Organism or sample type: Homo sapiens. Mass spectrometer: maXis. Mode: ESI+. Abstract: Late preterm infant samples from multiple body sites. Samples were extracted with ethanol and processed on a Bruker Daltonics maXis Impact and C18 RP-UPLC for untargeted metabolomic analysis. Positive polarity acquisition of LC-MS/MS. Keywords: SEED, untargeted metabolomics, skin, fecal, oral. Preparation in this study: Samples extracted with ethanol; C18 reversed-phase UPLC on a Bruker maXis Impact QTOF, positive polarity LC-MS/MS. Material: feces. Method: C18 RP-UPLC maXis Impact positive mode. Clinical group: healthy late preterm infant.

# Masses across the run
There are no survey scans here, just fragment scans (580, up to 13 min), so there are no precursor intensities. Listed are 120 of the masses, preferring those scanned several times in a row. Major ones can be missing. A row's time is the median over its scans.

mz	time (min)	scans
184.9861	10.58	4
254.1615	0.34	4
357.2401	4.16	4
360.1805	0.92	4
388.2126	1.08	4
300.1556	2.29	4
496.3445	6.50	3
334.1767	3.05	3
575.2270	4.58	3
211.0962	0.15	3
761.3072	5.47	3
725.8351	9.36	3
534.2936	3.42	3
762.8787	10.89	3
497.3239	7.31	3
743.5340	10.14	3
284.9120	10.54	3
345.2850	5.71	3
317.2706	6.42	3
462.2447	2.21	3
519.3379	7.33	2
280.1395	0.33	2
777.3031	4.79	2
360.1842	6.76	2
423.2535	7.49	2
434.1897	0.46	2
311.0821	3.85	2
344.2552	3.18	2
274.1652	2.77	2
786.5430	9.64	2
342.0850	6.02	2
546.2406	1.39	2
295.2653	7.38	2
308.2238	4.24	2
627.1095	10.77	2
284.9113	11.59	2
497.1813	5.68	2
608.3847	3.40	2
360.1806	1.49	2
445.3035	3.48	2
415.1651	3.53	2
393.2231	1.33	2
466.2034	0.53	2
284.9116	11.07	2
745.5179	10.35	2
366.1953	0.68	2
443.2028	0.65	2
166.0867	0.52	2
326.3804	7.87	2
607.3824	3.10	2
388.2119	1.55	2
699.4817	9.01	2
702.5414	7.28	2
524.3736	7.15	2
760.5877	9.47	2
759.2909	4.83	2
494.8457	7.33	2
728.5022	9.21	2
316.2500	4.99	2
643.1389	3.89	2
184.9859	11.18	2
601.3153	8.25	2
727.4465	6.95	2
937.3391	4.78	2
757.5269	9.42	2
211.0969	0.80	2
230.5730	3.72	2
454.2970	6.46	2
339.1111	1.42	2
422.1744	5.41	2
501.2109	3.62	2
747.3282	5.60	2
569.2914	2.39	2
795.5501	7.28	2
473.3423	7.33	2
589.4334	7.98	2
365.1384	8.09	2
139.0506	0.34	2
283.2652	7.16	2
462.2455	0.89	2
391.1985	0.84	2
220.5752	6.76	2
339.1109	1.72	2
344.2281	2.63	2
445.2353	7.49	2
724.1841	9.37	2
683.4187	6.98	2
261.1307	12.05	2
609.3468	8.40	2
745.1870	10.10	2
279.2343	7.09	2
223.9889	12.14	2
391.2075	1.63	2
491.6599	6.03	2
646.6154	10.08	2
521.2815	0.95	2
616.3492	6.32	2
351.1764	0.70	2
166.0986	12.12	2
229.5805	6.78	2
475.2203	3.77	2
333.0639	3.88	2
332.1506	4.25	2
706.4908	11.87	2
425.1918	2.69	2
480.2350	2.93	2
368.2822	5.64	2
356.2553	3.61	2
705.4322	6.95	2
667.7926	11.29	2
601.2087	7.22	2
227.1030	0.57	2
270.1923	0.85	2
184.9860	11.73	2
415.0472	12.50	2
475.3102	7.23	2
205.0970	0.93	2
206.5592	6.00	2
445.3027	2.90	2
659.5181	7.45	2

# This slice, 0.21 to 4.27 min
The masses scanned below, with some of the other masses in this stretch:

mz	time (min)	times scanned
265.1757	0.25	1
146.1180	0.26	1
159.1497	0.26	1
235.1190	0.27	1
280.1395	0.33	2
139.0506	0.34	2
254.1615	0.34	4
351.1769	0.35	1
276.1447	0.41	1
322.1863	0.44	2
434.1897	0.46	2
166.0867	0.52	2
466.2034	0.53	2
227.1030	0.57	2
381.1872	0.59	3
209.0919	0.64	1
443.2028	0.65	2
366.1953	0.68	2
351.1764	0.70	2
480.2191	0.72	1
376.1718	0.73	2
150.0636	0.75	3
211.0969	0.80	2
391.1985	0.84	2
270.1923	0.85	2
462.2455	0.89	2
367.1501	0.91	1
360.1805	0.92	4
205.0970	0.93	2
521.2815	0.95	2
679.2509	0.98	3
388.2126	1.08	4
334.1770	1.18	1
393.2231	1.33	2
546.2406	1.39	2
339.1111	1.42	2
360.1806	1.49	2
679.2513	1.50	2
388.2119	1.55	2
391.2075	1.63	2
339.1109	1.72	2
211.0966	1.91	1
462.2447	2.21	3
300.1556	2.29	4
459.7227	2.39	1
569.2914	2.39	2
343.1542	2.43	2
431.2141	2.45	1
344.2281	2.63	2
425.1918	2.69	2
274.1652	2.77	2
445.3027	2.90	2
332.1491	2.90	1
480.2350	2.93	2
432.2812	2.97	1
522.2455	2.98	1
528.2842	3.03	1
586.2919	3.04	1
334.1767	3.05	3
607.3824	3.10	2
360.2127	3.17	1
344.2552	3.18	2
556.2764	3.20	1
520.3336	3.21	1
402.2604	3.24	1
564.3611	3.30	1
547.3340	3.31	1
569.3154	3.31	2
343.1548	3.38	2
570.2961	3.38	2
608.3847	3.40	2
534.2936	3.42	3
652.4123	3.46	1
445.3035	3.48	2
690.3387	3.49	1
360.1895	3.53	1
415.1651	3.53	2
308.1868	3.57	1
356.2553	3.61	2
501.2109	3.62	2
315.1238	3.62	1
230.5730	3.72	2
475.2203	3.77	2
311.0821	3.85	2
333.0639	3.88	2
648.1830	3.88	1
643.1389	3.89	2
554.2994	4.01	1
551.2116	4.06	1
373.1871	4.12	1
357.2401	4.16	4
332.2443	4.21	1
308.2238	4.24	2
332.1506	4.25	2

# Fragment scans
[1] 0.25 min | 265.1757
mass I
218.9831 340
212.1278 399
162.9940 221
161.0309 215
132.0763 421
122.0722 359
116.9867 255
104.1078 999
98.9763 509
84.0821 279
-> Ion formula C11H25N2O5+; adduct and structure open. This scan alone may not settle the call. Much of the strong signal is not assigned to this ion.

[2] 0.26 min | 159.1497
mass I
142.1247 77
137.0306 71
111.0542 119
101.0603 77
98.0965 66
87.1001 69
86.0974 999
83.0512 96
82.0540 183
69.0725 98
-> Ion C8H19N2O+, likely [M+H]+ of C8H18N2O; structure open.
Chance of each structure for C8H18N2O [M+H]+: C3:0 Cadaverine, CCC(=O)NCCCCCN: 0.06; CC(=O)CNCCCCCN (in silico): 0.06; something else: 0.88
Assigned peaks: 83.0512 C5H7O+; 86.0974 C5H12N+ (C3H7NO lost); 98.0965 C6H12N+ (C2H7NO lost); 142.1247 C8H16NO+ (NH3 lost)

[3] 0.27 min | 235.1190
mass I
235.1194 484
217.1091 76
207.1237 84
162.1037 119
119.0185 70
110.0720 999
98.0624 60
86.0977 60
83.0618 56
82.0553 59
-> Ion formula C11H15N4O2+; adduct and structure open. Class: Carboxylic acids and derivatives.
Assigned peaks: 83.0618 C4H7N2+; 86.0977 C5H12N+; 98.0624 C5H8NO+; 110.0720 C5H8N3+; 162.1037 C9H12N3+ (C2H3NO2 lost); 207.1237 C10H15N4O+ (CO lost); 217.1091 C11H13N4O+ (H2O lost); 235.1194 C11H15N4O2+ (precursor)

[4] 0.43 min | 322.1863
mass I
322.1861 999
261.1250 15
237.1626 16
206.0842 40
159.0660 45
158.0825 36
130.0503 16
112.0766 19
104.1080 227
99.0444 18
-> Formula candidates: C14H28NO7+, score 0.52. Assuming C14H28NO7+: fragments: 206.0842 C11H12NO3+, 159.0660 C7H11O4+, 158.0825 C7H12NO3+, 99.0444 C5H7O2+.

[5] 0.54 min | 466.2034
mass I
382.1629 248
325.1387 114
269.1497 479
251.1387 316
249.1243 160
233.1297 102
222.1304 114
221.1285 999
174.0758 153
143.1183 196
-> Tentative composition C18H32N3O11+.
Assigned peaks: 143.1183 C7H15N2O+; 174.0758 C7H12NO4+; 221.1285 C12H17N2O2+; 233.1297 C13H17N2O2+; 249.1243 C13H17N2O3+; 251.1387 C13H19N2O3+; 269.1497 C13H21N2O4+; 382.1629 C17H24N3O7+

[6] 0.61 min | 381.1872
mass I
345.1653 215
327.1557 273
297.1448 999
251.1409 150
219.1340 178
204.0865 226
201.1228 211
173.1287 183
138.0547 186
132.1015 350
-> Ion C15H29N2O9+, likely [M+H]+ of C15H28N2O9; structure open. Class: Carboxylic acids and derivatives.
Assigned peaks: 132.1015 C6H14NO2+; 138.0547 C7H8NO2+; 173.1287 C8H17N2O2+; 201.1228 C9H17N2O3+; 204.0865 C8H14NO5+; 219.1340 C9H19N2O4+; 251.1409 C13H19N2O3+; 297.1448 C14H21N2O5+; 327.1557 C15H23N2O6+ (3 H2O lost); 345.1653 C15H25N2O7+ (2 H2O lost)

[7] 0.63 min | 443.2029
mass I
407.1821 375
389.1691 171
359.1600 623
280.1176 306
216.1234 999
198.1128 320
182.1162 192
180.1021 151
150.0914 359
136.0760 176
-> Ion C20H31N2O9+, likely [M+H]+ of C20H30N2O9; structure open. Class: Carboxylic acids and derivatives.
Chance of each structure for C20H30N2O9 [M+H]+: CC(C)C(NCC1(O)OCC(O)C(O)C1O)C(=O)NC(Cc1ccc(O)cc1)C(=O)O: 0.18; CC(C)C(NCC(=O)C(O)C(O)C(O)CO)C(=O)NC(Cc1ccc(O)cc1)C(=O)O (in silico): 0.10; something else: 0.72
Assigned peaks: 136.0760 C8H10NO+; 150.0914 C9H12NO+; 180.1021 C10H14NO2+; 198.1128 C10H16NO3+; 216.1234 C10H18NO4+; 280.1176 C14H18NO5+; 407.1821 C20H27N2O7+ (2 H2O lost)

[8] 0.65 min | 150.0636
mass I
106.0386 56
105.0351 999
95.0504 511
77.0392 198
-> Ion formula C9H9O2+; adduct and structure open. The selected precursor is its M+1 isotope peak.

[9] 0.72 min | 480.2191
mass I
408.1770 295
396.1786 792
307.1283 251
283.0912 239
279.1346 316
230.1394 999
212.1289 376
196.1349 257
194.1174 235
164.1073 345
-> Ion C19H34N3O11+, likely [M+H]+ of C19H33N3O11; structure open.
Assigned peaks: 164.1073 C10H14NO+; 194.1174 C11H16NO2+; 196.1349 C11H18NO2+; 212.1289 C11H18NO3+; 230.1394 C11H20NO4+; 396.1786 C18H26N3O7+; 408.1770 C19H26N3O7+

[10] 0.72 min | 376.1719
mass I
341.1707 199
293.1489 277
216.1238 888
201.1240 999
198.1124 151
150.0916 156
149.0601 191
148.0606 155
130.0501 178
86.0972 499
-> Ion C15H26N3O8+, likely [M+H]+ of C15H25N3O8; structure open.
Chance of each structure for C15H25N3O8 [M+H]+: Asp-Ile-Glu, CCC(C)C(NC(=O)C(N)CC(=O)O)C(=O)NC(CCC(=O)O)C(=O)O: 0.11; Asp-Leu-Glu, CC(C)CC(NC(=O)C(N)CC(=O)O)C(=O)NC(CCC(=O)O)C(=O)O: 0.09; CC(C)CC(NC(=O)CC(N)C(=O)O)C(=O)NC(CCC(=O)O)C(=O)O (in silico): 0.04; something else: 0.76
Assigned peaks: 86.0972 C5H12N+; 130.0501 C5H8NO3+; 148.0606 C5H10NO4+; 149.0601 C9H9O2+; 150.0916 C9H12NO+; 198.1124 C10H16NO3+; 201.1240 C9H17N2O3+; 216.1238 C10H18NO4+

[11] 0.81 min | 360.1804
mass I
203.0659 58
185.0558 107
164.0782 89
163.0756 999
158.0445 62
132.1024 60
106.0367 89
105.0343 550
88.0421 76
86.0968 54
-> [M+NH4]+ of C20H22O5; best candidate, uncertain: Di(propylene glycol) dibenzoate, CC(COCC(C)OC(=O)c1ccccc1)OC(=O)c1ccccc1. Class: Benzene and substituted derivatives.
Chance of each structure for C20H22O5 [M+NH4]+: Di(propylene glycol) dibenzoate, CC(COCC(C)OC(=O)c1ccccc1)OC(=O)c1ccccc1: 0.61; 2-(2-benzoyloxypropoxy)propyl benzoate, CC(COC(=O)c1ccccc1)OCC(C)OC(=O)c1ccccc1: 0.14; 2-(1-benzoyloxypropan-2-yloxy)propyl benzoate, CC(COC(=O)c1ccccc1)OC(C)COC(=O)c1ccccc1: 0.06; 3-(3-benzoyloxypropoxy)propyl benzoate, O=C(OCCCOCCCOC(=O)c1ccccc1)c1ccccc1: 0.04; something else: 0.15
Assigned peaks: 105.0343 C7H5O+; 158.0445 C6H8NO4+; 163.0756 C10H11O2+

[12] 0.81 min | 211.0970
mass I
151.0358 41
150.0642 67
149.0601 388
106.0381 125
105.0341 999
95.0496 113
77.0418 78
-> Likely 2-(2-Hydroxyethoxy)ethyl benzoate, O=C(OCCOCCO)c1ccccc1 (C11H14O4, [M+H]+). Class: Benzene and substituted derivatives.
Chance of each structure for C11H14O4 [M+H]+: 2-(2-Hydroxyethoxy)ethyl benzoate, O=C(OCCOCCO)c1ccccc1: 0.75; something else: 0.25
Assigned peaks: 95.0496 C6H7O+; 105.0341 C7H5O+ benzoyl; 149.0601 C9H9O2+ (C2H6O2 lost)

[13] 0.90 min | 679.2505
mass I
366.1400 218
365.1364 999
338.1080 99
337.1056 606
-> Formula candidates: C29H43O18+, score 0.19.

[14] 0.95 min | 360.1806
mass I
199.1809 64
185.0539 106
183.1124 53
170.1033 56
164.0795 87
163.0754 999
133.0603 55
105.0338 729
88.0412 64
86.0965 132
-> [M+NH4]+ of C20H22O5; best candidate, uncertain: Di(propylene glycol) dibenzoate, CC(COCC(C)OC(=O)c1ccccc1)OC(=O)c1ccccc1. Class: Benzene and substituted derivatives.
Chance of each structure for C20H22O5 [M+NH4]+: Di(propylene glycol) dibenzoate, CC(COCC(C)OC(=O)c1ccccc1)OC(=O)c1ccccc1: 0.60; 2-(2-benzoyloxypropoxy)propyl benzoate, CC(COC(=O)c1ccccc1)OCC(C)OC(=O)c1ccccc1: 0.14; 2-(1-benzoyloxypropan-2-yloxy)propyl benzoate, CC(COC(=O)c1ccccc1)OC(C)COC(=O)c1ccccc1: 0.06; 3-(3-benzoyloxypropoxy)propyl benzoate, O=C(OCCCOCCCOC(=O)c1ccccc1)c1ccccc1: 0.04; something else: 0.16
Assigned peaks: 105.0338 C7H5O+; 163.0754 C10H11O2+

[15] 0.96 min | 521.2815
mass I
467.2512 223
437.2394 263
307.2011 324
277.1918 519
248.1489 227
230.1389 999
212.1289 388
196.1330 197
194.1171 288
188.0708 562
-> Ion C22H41N4O10+, likely [M+H]+ of C22H40N4O10; structure open. Class: Carboxylic acids and derivatives. This scan alone may not settle the call.
Assigned peaks: 188.0708 C11H10NO2+; 212.1289 C11H18NO3+; 230.1389 C11H20NO4+; 248.1489 C11H22NO5+; 467.2512 C22H35N4O7+ (3 H2O lost)

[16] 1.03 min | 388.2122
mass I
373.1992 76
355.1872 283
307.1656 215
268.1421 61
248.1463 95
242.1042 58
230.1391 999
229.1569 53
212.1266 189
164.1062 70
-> Formula candidates: C20H31NNaO5+, score 0.09.

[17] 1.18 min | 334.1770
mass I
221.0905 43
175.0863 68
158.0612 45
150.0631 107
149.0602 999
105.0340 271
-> [M+Na]+ of C15H25N3O4; a weak lead is Val-pro-pro, CC(C)C(N)C(=O)N1CCCC1C(=O)N1CCCC1C(=O)O or something close to it. This ion alone may not settle the call.
Assigned peaks: 105.0340 C7H5O+; 149.0602 C9H9O2+; 158.0612 C10H8NO+; 221.0905 C9H14N2NaO3+

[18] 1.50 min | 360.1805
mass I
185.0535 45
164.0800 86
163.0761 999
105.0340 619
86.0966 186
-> [M+NH4]+ of C20H22O5; best candidate, uncertain: Di(propylene glycol) dibenzoate, CC(COCC(C)OC(=O)c1ccccc1)OC(=O)c1ccccc1. Class: Benzene and substituted derivatives.
Chance of each structure for C20H22O5 [M+NH4]+: Di(propylene glycol) dibenzoate, CC(COCC(C)OC(=O)c1ccccc1)OC(=O)c1ccccc1: 0.62; 2-(2-benzoyloxypropoxy)propyl benzoate, CC(COC(=O)c1ccccc1)OCC(C)OC(=O)c1ccccc1: 0.14; 2-(1-benzoyloxypropan-2-yloxy)propyl benzoate, CC(COC(=O)c1ccccc1)OC(C)COC(=O)c1ccccc1: 0.06; 3-(3-benzoyloxypropoxy)propyl benzoate, O=C(OCCCOCCCOC(=O)c1ccccc1)c1ccccc1: 0.04; something else: 0.14
Assigned peaks: 105.0340 C7H5O+; 163.0761 C10H11O2+

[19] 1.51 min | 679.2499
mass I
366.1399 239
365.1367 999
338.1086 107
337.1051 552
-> Formula candidates: C29H43O18+, score 0.25.

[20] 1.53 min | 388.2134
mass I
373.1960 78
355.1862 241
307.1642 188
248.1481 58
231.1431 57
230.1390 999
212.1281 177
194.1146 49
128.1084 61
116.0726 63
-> By mass alone: 116.0726 C5H10NO2+. Formula candidates: C19H34NO5S+, score 0.13.

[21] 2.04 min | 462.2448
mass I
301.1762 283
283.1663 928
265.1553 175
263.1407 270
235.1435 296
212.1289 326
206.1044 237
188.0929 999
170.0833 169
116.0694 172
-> Ion C20H36N3O9+, likely [M+H]+ of C20H35N3O9; structure open.
Chance of each structure for C20H35N3O9 [M+H]+: CC(C)CC(NC(=O)C(C)NCC(=O)C(O)C(O)C(O)CO)C(=O)N1CCCC1C(=O)O (in silico): 0.07; CCC(C)C(NC(=O)C(C)NCC(=O)C(O)C(O)C(O)CO)C(=O)N1CCCC1C(=O)O (in silico): 0.05; something else: 0.88
Assigned peaks: 170.0833 C8H12NO3+; 188.0929 C8H14NO4+; 206.1044 C8H16NO5+; 212.1289 C11H18NO3+; 265.1553 C14H21N2O3+; 283.1663 C14H23N2O4+; 301.1762 C14H25N2O5+

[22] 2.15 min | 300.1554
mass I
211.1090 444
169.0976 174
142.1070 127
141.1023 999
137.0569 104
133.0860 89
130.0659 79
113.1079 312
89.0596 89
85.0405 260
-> Ion C13H22N3O5+, likely [M+H]+ of C13H21N3O5; structure open. Class: Carboxylic acids and derivatives.
Assigned peaks: 85.0405 C3H5N2O+; 89.0596 C4H9O2+; 113.1079 C6H13N2+; 130.0659 C9H8N+; 133.0860 C6H13O3+; 137.0569 C3H9N2O4+; 141.1023 C7H13N2O+; 169.0976 C8H13N2O2+; 211.1090 C10H15N2O3+ (C3H7NO2 lost)

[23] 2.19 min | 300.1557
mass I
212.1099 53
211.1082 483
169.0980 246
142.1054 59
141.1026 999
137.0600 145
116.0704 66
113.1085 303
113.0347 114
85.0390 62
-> Ion C13H22N3O5+, likely [M+H]+ of C13H21N3O5; structure open. Class: Carboxylic acids and derivatives.
Assigned peaks: 85.0390 C3H5N2O+; 113.0347 C4H5N2O2+; 113.1085 C6H13N2+; 116.0704 C5H10NO2+; 137.0600 C8H9O2+; 141.1026 C7H13N2O+; 169.0980 C8H13N2O2+; 211.1082 C10H15N2O3+ (C3H7NO2 lost)

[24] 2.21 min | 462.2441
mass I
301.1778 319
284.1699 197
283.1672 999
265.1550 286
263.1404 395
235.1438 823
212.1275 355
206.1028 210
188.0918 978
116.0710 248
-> Ion C20H36N3O9+, likely [M+H]+ of C20H35N3O9; structure open.
Chance of each structure for C20H35N3O9 [M+H]+: CC(C)CC(NC(=O)C(C)NCC(=O)C(O)C(O)C(O)CO)C(=O)N1CCCC1C(=O)O (in silico): 0.07; CCC(C)C(NC(=O)C(C)NCC(=O)C(O)C(O)C(O)CO)C(=O)N1CCCC1C(=O)O (in silico): 0.05; something else: 0.88
Assigned peaks: 116.0710 C5H10NO2+; 188.0918 C8H14NO4+; 206.1028 C8H16NO5+; 235.1438 C13H19N2O2+; 265.1550 C14H21N2O3+; 283.1672 C14H23N2O4+; 301.1778 C14H25N2O5+

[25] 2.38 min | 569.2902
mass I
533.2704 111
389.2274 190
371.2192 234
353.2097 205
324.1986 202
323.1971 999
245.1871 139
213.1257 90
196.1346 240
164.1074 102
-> Neutral losses: 2 H2O to 533.2704, C6H12O6 to 389.2274, C12H20O10 to 245.1871.

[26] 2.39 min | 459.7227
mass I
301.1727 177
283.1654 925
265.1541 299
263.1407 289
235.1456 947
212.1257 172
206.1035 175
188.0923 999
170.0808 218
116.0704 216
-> By mass alone: 116.0704 C5H10NO2+.

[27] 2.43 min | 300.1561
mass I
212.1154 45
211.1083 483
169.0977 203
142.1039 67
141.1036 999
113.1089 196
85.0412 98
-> Ion C13H22N3O5+, likely [M+H]+ of C13H21N3O5; structure open. Class: Carboxylic acids and derivatives.
Assigned peaks: 85.0412 C3H5N2O+; 113.1089 C6H13N2+; 141.1036 C7H13N2O+; 169.0977 C8H13N2O2+; 211.1083 C10H15N2O3+ (C3H7NO2 lost)

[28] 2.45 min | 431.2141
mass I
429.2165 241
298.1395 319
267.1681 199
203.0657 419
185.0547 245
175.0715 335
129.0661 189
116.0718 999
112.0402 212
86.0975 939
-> Ion C18H31N4O8+, likely [M+H]+ of C18H30N4O8; structure open. Class: Polypeptides.
Chance of each structure for C18H30N4O8 [M+H]+: CC(C)CC(NC(=O)C(CO)NC(=O)C(N)CC(=O)O)C(=O)N1CCCC1C(=O)O (in silico): 0.06; CCC(C)C(NC(=O)C(CO)NC(=O)C(N)CC(=O)O)C(=O)N1CCCC1C(=O)O (in silico): 0.04; something else: 0.90
Assigned peaks: 86.0975 C5H12N+; 112.0402 C5H6NO2+; 116.0718 C5H10NO2+; 129.0661 C5H9N2O2+; 175.0715 C6H11N2O4+; 267.1681 C9H23N4O5+; 298.1395 C13H20N3O5+

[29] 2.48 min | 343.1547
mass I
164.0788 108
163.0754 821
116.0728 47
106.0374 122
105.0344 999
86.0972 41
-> [M+H]+ of C20H22O5; best candidate, uncertain: Di(propylene glycol) dibenzoate, CC(COCC(C)OC(=O)c1ccccc1)OC(=O)c1ccccc1. Class: Benzene and substituted derivatives.
Chance of each structure for C20H22O5 [M+H]+: Di(propylene glycol) dibenzoate, CC(COCC(C)OC(=O)c1ccccc1)OC(=O)c1ccccc1: 0.60; 2-(2-benzoyloxypropoxy)propyl benzoate, CC(COC(=O)c1ccccc1)OCC(C)OC(=O)c1ccccc1: 0.11; 3-(3-benzoyloxypropoxy)propyl benzoate, O=C(OCCCOCCCOC(=O)c1ccccc1)c1ccccc1: 0.10; 2-(1-benzoyloxypropan-2-yloxy)propyl benzoate, CC(COC(=O)c1ccccc1)OC(C)COC(=O)c1ccccc1: 0.09; something else: 0.10
Assigned peaks: 105.0344 C7H5O+; 163.0754 C10H11O2+

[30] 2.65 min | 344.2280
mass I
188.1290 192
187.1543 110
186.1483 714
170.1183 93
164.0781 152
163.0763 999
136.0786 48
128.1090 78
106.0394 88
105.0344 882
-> Ion formula C14H34NO8+; adduct and structure open. Class: Organooxygen compounds. This scan alone may not settle the call.
Assigned peaks: 105.0344 C7H5O+; 163.0763 C10H11O2+; 170.1183 C9H16NO2+; 186.1483 C10H20NO2+; 188.1290 C9H18NO3+

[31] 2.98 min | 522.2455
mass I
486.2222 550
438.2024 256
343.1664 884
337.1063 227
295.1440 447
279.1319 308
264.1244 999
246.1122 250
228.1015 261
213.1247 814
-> Ion C25H36N3O9+, likely [M+H]+ of C25H35N3O9; structure open. Class: Carboxylic acids and derivatives.
Chance of each structure for C25H35N3O9 [M+H]+: O=C(CNC(Cc1ccccc1)C(=O)N1CCCC1C(=O)N1CCCC1C(=O)O)C(O)C(O)C(O)CO (in silico): 0.14; O=C(O)C1CCCN1C(=O)C1CCCN1C(=O)C(Cc1ccccc1)NCC1(O)OC(CO)C(O)C1O (in silico): 0.04; something else: 0.82
Assigned peaks: 213.1247 C10H17N2O3+; 264.1244 C14H18NO4+; 295.1440 C18H19N2O2+; 337.1063 C15H17N2O7+; 343.1664 C19H23N2O4+; 486.2222 C25H32N3O7+ (2 H2O lost)

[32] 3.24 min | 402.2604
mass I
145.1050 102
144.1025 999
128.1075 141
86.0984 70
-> Ion C19H36N3O6+, likely [M+H]+ of C19H35N3O6; structure open.
Assigned peaks: 86.0984 C5H12N+; 128.1075 C7H14NO+; 144.1025 C7H14NO2+

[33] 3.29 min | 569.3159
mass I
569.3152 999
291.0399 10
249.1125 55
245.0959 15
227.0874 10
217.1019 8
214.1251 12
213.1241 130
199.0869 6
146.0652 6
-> Likely dodecaethylene glycol, OCCOCCOCCOCCOCCOCCOCCOCCOCCOCCOCCOCCO (C24H50O13, [M+Na]+). This ion alone may not settle the call.
Assigned peaks: 227.0874 C18H11+; 569.3152 C24H50NaO13+ (precursor)

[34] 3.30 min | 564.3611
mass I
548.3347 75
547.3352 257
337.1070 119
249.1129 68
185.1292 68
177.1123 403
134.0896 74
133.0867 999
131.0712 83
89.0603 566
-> Elutes with scan 33, and the two masses fit one molecule, C24H50O13, as [M+Na]+ there and [M+NH4]+ here. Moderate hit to dodecaethylene glycol, C(COCCO)OCCOCCOCCOCCOCCOCCOCCOCCOCCOCCO; C24H50O13 as [M+NH4]+. The formula is firmer than the structure. Belongs to Organic oxygen compounds > Organooxygen compounds.
Assigned peaks: 89.0603 C4H9O2+; 131.0712 C6H11O3+; 133.0867 C6H13O3+; 177.1123 C8H17O4+; 547.3352 C24H51O13+ (NH3 lost); 548.3347 C23H50NO13+ (CH4 lost)

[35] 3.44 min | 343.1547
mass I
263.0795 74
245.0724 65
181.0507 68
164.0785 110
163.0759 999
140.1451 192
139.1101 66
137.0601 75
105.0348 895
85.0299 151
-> Ion C20H23O5+, likely [M+H]+ of C20H22O5; structure open.
Chance of each structure for C20H22O5 [M+H]+: Di(propylene glycol) dibenzoate, CC(COCC(C)OC(=O)c1ccccc1)OC(=O)c1ccccc1: 0.31; 2-(2-benzoyloxypropoxy)propyl benzoate, CC(COC(=O)c1ccccc1)OCC(C)OC(=O)c1ccccc1: 0.20; 3-(3-benzoyloxypropoxy)propyl benzoate, O=C(OCCCOCCCOC(=O)c1ccccc1)c1ccccc1: 0.11; something else: 0.38
Assigned peaks: 85.0299 C4H5O2+; 105.0348 C7H5O+; 137.0601 C8H9O2+; 163.0759 C10H11O2+; 181.0507 C9H9O4+

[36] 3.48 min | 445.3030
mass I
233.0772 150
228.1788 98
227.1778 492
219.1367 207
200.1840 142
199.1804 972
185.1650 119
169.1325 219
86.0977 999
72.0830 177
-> Ion C21H41N4O6+, likely [M+H]+ of C21H40N4O6; structure open. Class: Polypeptides.
Assigned peaks: 72.0830 C4H10N+; 86.0977 C5H12N+; 185.1650 C10H21N2O+; 199.1804 C11H23N2O+; 219.1367 C9H19N2O4+; 227.1778 C12H23N2O2+; 233.0772 C8H13N2O6+

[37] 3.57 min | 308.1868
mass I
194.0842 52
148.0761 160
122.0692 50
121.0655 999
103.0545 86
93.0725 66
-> Ion C17H26NO4+, likely [M+H]+ of C17H25NO4; structure open. Class: Carboxylic acids and derivatives.
Chance of each structure for C17H25NO4 [M+H]+: CCCCCC(=O)CC(NCCc1ccc(O)cc1)C(=O)O (in silico): 0.17; something else: 0.83
Assigned peaks: 103.0545 C8H7+; 121.0655 C8H9O+; 148.0761 C9H10NO+; 194.0842 C10H12NO3+

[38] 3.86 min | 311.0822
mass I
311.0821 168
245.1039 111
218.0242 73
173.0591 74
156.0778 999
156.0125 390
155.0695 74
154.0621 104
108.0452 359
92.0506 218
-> Likely Sulfadimethoxine, COc1cc(NS(=O)(=O)c2ccc(N)cc2)nc(OC)n1 (C12H14N4O4S, [M+H]+). Class: Benzene and substituted derivatives.
Chance of each structure for C12H14N4O4S [M+H]+: Sulfadimethoxine, COc1cc(NS(=O)(=O)c2ccc(N)cc2)nc(OC)n1: 0.79; sulphamoprine, COc1cc(OC)nc(NS(=O)(=O)c2ccc(N)cc2)n1: 0.09; Sulfadoxine, COc1ncnc(NS(=O)(=O)c2ccc(N)cc2)c1OC: 0.05; something else: 0.07
Assigned peaks: 92.0506 C6H6N+; 108.0452 C6H6NO+; 154.0621 C6H8N3O2+; 156.0125 C6H6NO2S+; 156.0778 C6H10N3O2+; 218.0242 C6H8N3O4S+ (C6H7N lost); 245.1039 C12H13N4O2+ (H2O2S lost); 311.0821 C12H15N4O4S+ (precursor)

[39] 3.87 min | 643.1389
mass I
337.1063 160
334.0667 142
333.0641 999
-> Comes out with scan 38, and together they fit one molecule, C12H14N4O4S, as [M+H]+ there and [2M+Na]+ here. That would make the ion C24H28N8NaO8S2+.

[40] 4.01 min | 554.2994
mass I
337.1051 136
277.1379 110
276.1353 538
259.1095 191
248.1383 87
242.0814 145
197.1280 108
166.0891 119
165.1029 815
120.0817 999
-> Ion C29H40N5O6+, likely [M+H]+ of C29H39N5O6; structure open. Class: Polypeptides.
Chance of each structure for C29H39N5O6 [M+H]+: CC(C)CC(NC(=O)C(CCC(N)=O)NC(=O)C(N)Cc1ccccc1)C(=O)NC(Cc1ccccc1)C(=O)O (in silico): 0.11; CCC(C)C(NC(=O)C(CCC(N)=O)NC(=O)C(N)Cc1ccccc1)C(=O)NC(Cc1ccccc1)C(=O)O (in silico): 0.06; something else: 0.83
Assigned peaks: 120.0817 C8H10N+; 165.1029 C9H13N2O+; 166.0891 C9H12NO2+; 259.1095 C14H15N2O3+; 276.1353 C14H18N3O3+

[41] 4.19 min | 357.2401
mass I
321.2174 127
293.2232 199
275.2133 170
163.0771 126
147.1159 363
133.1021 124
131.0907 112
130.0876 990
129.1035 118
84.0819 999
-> Ion C18H33N2O5+, likely [M+H]+ of C18H32N2O5; structure open. Class: Carboxylic acids and derivatives.
Assigned peaks: 84.0819 C5H10N+; 129.1035 C6H13N2O+; 130.0876 C6H12NO2+; 133.1021 C10H13+; 163.0771 C10H11O2+; 275.2133 C17H27N2O+; 293.2232 C17H29N2O2+ (CH2O2 + H2O lost); 321.2174 C18H29N2O3+ (2 H2O lost)

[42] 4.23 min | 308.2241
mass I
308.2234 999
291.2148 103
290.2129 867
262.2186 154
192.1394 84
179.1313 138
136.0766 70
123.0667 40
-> Ion C18H30NO3+, likely [M+H]+ of C18H29NO3; structure open. Class: Pyridines and derivatives.
Assigned peaks: 136.0766 C8H10NO+; 192.1394 C12H18NO+; 262.2186 C17H28NO+ (CH2O2 lost); 290.2129 C18H28NO2+ (H2O lost); 308.2234 C18H30NO3+ (precursor)

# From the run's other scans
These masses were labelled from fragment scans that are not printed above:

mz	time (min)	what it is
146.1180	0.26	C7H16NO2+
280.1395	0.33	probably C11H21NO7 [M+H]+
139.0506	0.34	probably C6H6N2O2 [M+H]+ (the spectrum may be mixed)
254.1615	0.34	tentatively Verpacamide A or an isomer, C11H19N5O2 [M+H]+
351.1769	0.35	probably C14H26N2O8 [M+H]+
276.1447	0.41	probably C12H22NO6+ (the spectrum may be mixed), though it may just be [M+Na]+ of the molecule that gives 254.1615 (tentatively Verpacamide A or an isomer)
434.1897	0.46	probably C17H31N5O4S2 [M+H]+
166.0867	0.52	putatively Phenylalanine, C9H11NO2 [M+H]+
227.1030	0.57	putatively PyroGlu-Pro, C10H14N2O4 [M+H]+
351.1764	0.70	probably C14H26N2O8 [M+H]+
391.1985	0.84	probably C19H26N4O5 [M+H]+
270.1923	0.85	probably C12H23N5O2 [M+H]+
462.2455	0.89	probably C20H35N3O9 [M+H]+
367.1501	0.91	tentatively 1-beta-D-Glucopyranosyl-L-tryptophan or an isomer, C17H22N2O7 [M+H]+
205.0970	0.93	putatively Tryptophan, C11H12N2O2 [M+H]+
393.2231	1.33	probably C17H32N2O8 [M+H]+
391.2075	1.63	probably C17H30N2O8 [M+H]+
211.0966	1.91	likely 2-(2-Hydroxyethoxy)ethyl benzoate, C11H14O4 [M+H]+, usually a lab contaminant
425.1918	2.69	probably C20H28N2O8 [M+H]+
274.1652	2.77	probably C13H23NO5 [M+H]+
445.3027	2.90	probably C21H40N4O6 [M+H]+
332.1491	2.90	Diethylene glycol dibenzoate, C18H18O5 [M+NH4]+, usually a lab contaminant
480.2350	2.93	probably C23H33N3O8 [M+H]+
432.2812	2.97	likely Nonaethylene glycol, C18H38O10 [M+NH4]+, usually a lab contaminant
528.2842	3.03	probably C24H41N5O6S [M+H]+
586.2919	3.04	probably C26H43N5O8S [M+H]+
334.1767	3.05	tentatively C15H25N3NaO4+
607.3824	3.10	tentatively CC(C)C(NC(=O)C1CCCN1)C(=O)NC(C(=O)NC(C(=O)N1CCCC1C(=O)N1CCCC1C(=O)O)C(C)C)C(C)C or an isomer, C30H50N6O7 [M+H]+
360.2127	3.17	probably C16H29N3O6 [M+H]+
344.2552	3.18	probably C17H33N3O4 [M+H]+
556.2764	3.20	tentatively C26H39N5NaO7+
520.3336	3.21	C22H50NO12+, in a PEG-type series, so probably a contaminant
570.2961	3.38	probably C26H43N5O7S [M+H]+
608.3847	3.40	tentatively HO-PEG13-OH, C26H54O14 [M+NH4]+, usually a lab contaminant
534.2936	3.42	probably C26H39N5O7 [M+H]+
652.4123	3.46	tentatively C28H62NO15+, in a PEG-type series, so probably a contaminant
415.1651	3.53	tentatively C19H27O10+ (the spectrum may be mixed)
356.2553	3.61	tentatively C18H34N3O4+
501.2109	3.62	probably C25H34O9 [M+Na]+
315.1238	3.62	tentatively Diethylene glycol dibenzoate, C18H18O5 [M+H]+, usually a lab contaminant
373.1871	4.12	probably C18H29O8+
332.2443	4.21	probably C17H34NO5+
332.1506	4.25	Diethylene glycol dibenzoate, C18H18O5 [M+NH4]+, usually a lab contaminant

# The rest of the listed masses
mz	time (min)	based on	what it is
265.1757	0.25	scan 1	probably C11H25N2O5+ (the spectrum may be mixed)
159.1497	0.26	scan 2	probably C8H18N2O [M+H]+
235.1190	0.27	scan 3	C11H15N4O2+
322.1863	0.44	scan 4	unlabelled
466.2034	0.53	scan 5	tentatively C18H32N3O11+
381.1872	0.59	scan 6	probably C15H28N2O9 [M+H]+
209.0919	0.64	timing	probably [M+H-H2O]+ of the molecule that gives 227.1030 (putatively PyroGlu-Pro)
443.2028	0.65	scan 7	probably C20H30N2O9 [M+H]+
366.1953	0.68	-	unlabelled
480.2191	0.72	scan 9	probably C19H33N3O11 [M+H]+
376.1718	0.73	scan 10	probably C15H25N3O8 [M+H]+
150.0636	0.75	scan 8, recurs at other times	perhaps an isotope peak of C9H9O2+ (perhaps background, or a peak's tail)
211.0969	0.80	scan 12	likely 2-(2-Hydroxyethoxy)ethyl benzoate, C11H14O4 [M+H]+, usually a lab contaminant
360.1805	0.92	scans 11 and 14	tentatively Di(propylene glycol) dibenzoate, C20H22O5 [M+NH4]+, usually a lab contaminant
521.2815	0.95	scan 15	probably C22H40N4O10 [M+H]+
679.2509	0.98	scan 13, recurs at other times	unlabelled (perhaps background, or a peak's tail)
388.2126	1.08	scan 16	unlabelled
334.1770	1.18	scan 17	tentatively Val-pro-pro or an isomer, C15H25N3O4 [M+Na]+
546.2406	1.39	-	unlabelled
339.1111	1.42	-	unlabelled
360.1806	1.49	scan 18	tentatively Di(propylene glycol) dibenzoate, C20H22O5 [M+NH4]+, usually a lab contaminant
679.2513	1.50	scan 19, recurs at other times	unlabelled (perhaps background, or a peak's tail)
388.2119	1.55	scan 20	unlabelled
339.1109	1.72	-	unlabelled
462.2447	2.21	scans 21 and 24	probably C20H35N3O9 [M+H]+
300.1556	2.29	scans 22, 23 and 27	probably C13H21N3O5 [M+H]+
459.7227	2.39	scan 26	unlabelled
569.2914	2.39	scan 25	unlabelled
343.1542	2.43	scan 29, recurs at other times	tentatively Di(propylene glycol) dibenzoate, C20H22O5 [M+H]+, usually a lab contaminant (perhaps background, or a peak's tail)
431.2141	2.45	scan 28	probably C18H30N4O8 [M+H]+
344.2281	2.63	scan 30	probably C14H34NO8+
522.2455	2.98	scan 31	probably C25H35N3O9 [M+H]+
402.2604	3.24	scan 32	probably C19H35N3O6 [M+H]+
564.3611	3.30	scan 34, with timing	probably [M+NH4]+ of the molecule that gives 569.3154 (likely dodecaethylene glycol), usually a lab contaminant
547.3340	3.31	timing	probably [M+H]+ of the molecule that gives 569.3154 (likely dodecaethylene glycol), usually a lab contaminant
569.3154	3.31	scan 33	likely dodecaethylene glycol, C24H50O13 [M+Na]+, usually a lab contaminant
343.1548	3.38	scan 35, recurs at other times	probably C20H22O5 [M+H]+ (perhaps background, or a peak's tail)
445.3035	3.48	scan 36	probably C21H40N4O6 [M+H]+
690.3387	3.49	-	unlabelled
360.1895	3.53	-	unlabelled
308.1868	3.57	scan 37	probably C17H25NO4 [M+H]+
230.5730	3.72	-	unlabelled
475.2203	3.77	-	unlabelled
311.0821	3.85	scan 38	likely Sulfadimethoxine, C12H14N4O4S [M+H]+, often an added standard
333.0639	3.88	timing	probably [M+Na]+ of the molecule that gives 311.0821 (likely Sulfadimethoxine), often an added standard
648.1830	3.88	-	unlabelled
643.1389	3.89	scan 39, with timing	probably [2M+Na]+ of the molecule that gives 311.0821 (likely Sulfadimethoxine), often an added standard
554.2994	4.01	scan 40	probably C29H39N5O6 [M+H]+
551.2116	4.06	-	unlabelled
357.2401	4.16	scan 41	probably C18H32N2O5 [M+H]+
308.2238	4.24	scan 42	probably C18H29NO3 [M+H]+

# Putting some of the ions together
- At 0.57 min, 2 masses probably come from one molecule, putatively PyroGlu-Pro (C10H14N2O4): 227.1030 [M+H]+ and 209.0919 [M+H-H2O]+.
- At 3.31 min, 3 masses probably come from one molecule, likely dodecaethylene glycol (C24H50O13), usually a lab contaminant: 569.3154 [M+Na]+, 547.3340 [M+H]+ and 564.3611 [M+NH4]+.
- At 3.85 min, 3 masses probably come from one molecule, likely Sulfadimethoxine (C12H14N4O4S), often an added standard: 311.0821 [M+H]+, 333.0639 [M+Na]+ and 643.1389 [2M+Na]+.